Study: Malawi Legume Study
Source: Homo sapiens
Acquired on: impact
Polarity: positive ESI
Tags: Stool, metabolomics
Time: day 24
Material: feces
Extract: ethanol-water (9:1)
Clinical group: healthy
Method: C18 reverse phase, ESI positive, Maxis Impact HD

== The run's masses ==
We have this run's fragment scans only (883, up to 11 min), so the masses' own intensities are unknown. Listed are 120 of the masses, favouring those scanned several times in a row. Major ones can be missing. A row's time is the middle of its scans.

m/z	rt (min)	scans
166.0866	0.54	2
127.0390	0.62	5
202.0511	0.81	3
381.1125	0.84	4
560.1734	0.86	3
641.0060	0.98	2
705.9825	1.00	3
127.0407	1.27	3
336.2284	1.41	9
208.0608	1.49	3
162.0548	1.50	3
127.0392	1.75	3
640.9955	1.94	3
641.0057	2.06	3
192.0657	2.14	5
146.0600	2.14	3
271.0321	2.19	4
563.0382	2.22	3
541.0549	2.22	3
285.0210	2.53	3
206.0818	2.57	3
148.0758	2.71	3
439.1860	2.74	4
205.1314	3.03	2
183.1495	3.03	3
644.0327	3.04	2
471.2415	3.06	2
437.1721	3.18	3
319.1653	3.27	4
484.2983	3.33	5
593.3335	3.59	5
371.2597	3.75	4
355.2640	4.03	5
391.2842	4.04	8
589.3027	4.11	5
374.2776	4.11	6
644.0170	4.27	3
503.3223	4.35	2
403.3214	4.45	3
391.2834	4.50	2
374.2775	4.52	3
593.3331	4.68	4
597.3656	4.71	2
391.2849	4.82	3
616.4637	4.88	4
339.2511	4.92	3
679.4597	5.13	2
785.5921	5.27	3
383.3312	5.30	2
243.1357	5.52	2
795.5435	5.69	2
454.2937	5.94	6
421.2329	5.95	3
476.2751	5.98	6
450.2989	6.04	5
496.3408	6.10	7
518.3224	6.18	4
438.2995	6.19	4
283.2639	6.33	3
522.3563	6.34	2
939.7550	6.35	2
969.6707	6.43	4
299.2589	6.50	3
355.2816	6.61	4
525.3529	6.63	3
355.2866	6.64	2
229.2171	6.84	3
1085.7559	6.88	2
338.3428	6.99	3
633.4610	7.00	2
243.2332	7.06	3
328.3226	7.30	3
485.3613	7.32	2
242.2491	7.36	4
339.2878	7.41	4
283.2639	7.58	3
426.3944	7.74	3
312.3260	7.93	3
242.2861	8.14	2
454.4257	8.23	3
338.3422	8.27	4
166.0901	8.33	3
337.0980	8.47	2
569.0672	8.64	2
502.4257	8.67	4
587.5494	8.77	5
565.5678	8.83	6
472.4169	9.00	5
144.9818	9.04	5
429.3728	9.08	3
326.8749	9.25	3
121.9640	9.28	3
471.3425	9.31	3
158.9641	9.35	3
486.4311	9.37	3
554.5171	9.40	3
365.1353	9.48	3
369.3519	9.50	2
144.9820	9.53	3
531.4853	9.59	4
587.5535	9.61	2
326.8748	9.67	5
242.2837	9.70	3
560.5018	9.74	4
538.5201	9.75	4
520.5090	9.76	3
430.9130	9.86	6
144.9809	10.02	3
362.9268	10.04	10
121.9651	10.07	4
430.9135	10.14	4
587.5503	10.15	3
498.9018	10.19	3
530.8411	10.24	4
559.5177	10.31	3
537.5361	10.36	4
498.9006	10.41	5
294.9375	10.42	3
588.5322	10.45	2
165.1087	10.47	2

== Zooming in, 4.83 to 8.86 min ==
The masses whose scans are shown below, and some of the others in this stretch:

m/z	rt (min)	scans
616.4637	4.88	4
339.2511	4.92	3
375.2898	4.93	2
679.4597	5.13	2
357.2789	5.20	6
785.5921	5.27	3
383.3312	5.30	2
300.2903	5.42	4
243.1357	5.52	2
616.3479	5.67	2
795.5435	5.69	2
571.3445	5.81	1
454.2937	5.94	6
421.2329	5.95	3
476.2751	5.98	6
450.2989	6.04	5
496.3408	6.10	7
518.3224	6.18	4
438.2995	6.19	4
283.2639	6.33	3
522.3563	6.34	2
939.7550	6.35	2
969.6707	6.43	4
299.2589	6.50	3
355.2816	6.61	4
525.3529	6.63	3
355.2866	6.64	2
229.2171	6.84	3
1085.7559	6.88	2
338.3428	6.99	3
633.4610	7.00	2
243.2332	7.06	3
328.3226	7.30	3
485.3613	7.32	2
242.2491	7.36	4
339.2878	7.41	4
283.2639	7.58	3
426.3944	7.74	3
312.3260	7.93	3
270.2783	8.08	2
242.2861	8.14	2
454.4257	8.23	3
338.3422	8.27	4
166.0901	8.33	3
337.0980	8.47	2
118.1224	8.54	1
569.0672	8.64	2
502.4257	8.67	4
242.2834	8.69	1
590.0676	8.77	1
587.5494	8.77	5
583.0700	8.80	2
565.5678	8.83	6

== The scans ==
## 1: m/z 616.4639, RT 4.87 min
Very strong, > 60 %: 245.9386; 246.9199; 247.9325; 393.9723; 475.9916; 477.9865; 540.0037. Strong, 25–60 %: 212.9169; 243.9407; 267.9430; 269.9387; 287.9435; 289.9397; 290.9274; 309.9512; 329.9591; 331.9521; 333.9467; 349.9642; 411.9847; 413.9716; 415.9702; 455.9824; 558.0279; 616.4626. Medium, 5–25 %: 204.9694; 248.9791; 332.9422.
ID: Tentative composition C30H66NO11+. A better scan would help confirm this. Much of the strong signal is not assigned to this ion.

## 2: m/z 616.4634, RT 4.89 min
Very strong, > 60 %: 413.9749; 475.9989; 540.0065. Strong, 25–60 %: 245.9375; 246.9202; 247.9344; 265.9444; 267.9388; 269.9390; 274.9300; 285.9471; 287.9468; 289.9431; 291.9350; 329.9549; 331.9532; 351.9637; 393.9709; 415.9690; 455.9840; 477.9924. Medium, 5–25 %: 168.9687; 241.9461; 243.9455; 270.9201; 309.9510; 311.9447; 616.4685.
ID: Tentative composition C30H66NO11+. A better scan would help confirm this. Much of the strong signal is not assigned to this ion.

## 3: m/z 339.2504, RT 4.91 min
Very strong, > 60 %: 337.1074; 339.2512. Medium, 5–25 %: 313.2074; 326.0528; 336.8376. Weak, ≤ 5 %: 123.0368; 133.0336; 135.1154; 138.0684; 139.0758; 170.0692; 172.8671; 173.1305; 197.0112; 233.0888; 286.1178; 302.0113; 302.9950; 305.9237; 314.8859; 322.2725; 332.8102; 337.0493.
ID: Tentative composition C18H36NaO4+. A better scan would help confirm this.

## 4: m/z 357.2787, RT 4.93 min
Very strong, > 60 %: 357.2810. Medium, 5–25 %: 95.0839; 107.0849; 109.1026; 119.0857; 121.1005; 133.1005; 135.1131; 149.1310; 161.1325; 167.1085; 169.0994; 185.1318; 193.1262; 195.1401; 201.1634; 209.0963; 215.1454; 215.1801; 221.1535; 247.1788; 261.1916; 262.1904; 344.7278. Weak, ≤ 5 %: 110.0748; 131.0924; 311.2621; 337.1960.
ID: The ion is C24H37O2+. A better scan would help confirm this.

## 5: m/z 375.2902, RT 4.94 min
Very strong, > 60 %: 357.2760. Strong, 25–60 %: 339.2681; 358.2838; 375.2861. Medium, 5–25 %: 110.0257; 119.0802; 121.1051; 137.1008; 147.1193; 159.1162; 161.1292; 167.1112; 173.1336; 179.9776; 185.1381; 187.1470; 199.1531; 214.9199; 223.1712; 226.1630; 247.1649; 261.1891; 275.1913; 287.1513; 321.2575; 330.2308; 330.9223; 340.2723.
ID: The ion is C24H39O3+.

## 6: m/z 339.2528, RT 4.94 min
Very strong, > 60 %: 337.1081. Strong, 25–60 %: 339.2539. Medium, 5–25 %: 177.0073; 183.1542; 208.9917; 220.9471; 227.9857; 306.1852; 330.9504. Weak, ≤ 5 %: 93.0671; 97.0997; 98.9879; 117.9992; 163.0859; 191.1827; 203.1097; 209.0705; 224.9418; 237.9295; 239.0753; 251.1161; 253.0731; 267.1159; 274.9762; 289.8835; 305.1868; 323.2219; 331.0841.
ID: Tentative composition C18H36NaO4+. A better scan would help confirm this. Much of the strong signal is not assigned to this ion.

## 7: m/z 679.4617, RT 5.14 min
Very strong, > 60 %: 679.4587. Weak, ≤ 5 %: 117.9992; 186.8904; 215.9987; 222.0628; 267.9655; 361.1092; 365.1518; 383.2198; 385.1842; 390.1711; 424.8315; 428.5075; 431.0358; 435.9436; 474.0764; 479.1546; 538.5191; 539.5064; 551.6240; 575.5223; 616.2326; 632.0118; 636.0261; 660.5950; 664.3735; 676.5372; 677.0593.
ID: Tentative composition C33H68NaO12+. This ion alone may not settle the call.

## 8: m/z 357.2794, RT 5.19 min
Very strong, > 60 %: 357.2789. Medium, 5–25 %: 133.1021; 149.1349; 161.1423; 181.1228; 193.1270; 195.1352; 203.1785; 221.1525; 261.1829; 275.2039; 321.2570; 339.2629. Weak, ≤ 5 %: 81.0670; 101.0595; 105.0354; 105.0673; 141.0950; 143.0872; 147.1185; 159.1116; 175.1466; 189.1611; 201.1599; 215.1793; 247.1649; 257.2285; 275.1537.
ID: The ion is C24H37O2+.

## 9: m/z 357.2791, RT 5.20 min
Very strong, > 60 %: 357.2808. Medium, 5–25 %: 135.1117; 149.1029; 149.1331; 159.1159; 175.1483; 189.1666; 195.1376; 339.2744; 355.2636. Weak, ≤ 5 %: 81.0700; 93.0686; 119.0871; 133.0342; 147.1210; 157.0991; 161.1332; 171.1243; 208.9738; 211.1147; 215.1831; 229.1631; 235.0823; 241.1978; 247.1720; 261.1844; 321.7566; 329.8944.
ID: The ion is C24H37O2+.

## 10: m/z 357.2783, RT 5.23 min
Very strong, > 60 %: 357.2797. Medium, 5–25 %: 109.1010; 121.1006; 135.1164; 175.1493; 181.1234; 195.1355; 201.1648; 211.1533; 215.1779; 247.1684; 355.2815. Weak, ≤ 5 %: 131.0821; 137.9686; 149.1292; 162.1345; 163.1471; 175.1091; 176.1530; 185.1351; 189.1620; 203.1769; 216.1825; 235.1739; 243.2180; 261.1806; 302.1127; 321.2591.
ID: The ion is C24H37O2+.

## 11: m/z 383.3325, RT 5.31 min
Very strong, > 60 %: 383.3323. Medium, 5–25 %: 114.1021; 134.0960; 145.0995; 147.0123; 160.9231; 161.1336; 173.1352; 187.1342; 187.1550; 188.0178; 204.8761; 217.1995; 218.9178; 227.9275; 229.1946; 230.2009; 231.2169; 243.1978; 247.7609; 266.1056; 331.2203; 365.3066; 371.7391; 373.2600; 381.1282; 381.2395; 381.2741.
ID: The ion is C27H43O+. A better scan would help confirm this.

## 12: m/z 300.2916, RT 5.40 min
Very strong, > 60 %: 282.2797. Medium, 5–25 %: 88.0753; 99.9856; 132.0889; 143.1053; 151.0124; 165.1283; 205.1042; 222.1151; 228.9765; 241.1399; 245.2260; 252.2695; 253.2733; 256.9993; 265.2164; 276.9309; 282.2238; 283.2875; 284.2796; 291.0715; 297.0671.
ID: C18H38NO2+; most likely C18H37NO2 as [M+H]+. No structure assigned. (p = 0.81).
Annotated peaks: 282.2797 C18H36NO+; 252.2695 C17H34N+; 165.1283 C11H17O+; 88.0753 C4H10NO+

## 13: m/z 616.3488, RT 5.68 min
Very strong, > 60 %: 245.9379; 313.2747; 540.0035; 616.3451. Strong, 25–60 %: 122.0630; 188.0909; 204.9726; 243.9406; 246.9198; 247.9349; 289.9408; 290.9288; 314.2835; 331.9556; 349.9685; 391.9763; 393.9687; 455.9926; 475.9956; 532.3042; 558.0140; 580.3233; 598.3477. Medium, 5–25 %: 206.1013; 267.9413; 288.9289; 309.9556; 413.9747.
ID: Tentative composition C27H55NO12P+. A better scan would help confirm this. Much of the strong signal is not assigned to this ion.

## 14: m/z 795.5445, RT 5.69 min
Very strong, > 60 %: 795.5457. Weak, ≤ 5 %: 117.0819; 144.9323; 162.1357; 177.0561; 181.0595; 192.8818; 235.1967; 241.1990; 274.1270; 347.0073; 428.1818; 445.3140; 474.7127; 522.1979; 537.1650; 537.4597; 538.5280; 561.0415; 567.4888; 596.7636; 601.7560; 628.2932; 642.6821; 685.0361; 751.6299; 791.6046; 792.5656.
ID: Tentative composition C39H80NaO14+. This ion alone may not settle the call.

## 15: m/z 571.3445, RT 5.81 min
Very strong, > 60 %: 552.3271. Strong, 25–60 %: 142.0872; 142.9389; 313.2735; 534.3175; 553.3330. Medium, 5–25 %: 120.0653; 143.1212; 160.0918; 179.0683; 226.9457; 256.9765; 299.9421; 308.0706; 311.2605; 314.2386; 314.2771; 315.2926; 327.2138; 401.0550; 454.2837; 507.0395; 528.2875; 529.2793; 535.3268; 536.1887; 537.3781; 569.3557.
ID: By mass alone: 142.0872 C7H12NO2+, 120.0653 C4H10NO3+.

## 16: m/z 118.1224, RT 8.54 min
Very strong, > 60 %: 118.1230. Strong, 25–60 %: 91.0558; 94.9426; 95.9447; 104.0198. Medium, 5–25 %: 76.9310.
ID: Tentative composition C6H16NO+.

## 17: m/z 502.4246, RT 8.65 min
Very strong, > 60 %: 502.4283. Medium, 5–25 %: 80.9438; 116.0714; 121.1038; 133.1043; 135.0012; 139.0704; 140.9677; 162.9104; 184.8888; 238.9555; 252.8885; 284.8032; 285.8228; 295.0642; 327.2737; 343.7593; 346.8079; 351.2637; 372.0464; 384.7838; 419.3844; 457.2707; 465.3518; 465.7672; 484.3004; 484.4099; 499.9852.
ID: Tentative composition C32H56NO3+. A better scan would help confirm this.

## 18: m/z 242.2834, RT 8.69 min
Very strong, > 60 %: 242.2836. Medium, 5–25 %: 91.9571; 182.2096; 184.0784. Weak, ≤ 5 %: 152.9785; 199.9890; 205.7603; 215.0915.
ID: Tentative composition C16H36N+.

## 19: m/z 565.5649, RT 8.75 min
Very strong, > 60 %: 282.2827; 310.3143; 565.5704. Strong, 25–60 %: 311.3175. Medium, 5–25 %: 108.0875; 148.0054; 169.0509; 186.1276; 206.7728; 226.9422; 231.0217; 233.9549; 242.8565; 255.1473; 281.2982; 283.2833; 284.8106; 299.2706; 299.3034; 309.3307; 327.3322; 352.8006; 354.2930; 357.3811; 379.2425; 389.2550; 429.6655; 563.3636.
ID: Tentative composition C36H73N2O2+. Much of the strong signal is not assigned to this ion.

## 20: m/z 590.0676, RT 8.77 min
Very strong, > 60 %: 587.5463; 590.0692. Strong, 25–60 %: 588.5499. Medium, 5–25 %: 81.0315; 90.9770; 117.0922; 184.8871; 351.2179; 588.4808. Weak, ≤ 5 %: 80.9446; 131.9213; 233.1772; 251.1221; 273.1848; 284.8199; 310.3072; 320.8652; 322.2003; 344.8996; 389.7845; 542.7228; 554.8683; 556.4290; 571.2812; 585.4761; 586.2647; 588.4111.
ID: Likely inorganic or metal-containing ion. A better scan would help confirm this. (p = 0.78)

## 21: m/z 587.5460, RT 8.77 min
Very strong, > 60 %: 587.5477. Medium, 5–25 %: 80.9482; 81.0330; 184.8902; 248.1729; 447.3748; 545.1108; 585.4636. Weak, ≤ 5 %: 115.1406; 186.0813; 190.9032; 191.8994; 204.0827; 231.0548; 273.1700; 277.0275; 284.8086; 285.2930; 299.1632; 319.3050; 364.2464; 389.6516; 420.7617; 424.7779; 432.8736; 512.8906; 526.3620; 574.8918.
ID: Tentative composition C36H72N2NaO2+. This ion alone may not settle the call.

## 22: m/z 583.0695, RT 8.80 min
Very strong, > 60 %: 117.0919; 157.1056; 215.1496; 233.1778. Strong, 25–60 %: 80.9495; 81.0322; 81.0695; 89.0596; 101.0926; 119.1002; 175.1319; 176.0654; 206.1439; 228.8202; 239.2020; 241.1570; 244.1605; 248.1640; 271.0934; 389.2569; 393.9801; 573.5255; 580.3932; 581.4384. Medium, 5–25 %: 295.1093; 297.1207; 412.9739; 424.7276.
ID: Likely inorganic or metal-containing ion. A better scan would help confirm this. (p = 0.58)

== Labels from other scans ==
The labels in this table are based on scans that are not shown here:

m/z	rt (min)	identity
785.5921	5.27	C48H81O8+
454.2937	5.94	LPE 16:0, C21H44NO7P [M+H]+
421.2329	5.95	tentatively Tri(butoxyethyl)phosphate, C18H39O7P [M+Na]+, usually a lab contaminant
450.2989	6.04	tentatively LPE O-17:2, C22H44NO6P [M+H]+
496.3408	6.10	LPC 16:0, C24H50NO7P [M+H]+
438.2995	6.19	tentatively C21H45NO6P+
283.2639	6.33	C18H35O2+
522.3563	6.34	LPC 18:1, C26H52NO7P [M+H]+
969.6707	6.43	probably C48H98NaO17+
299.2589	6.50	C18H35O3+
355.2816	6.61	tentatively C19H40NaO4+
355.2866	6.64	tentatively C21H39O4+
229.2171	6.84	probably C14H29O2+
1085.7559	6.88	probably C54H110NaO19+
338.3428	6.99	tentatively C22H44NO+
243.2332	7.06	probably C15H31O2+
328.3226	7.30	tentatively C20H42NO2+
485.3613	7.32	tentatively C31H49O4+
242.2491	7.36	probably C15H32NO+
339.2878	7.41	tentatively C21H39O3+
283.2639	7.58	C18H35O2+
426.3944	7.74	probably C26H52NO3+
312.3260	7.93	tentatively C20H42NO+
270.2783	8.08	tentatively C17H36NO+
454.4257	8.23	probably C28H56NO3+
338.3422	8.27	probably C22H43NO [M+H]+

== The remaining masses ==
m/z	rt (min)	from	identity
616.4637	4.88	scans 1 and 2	tentatively C30H66NO11+ (the spectrum may be mixed)
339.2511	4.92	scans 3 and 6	tentatively C18H36NaO4+
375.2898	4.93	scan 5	probably C24H39O3+
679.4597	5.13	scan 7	tentatively C33H68NaO12+
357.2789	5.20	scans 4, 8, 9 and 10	probably C24H37O2+
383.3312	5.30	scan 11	probably C27H43O+
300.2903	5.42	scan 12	probably C18H37NO2 [M+H]+
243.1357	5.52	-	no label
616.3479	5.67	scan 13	tentatively C27H55NO12P+ (the spectrum may be mixed)
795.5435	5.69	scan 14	tentatively C39H80NaO14+
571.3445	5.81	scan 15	no label
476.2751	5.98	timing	probably [M+Na]+ of the molecule that gives 454.2937 (LPE 16:0)
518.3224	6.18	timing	probably [M+Na]+ of the molecule that gives 496.3408 (LPC 16:0)
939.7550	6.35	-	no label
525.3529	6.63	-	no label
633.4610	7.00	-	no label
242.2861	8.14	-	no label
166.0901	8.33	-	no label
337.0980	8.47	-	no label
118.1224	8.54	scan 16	tentatively C6H16NO+
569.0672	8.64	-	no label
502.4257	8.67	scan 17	tentatively C32H56NO3+
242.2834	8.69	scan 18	tentatively C16H36N+
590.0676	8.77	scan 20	probably an inorganic or metal-containing ion
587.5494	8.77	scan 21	tentatively C36H72N2NaO2+
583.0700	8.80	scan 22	probably an inorganic or metal-containing ion
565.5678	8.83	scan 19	tentatively C36H73N2O2+ (the spectrum may be mixed)

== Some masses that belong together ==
- At 5.94 min, 2 masses probably come from one molecule, LPE 16:0 (C21H44NO7P): 454.2937 [M+H]+ and 476.2751 [M+Na]+.
- At 6.10 min, 2 masses probably come from one molecule, LPC 16:0 (C24H50NO7P): 496.3408 [M+H]+ and 518.3224 [M+Na]+.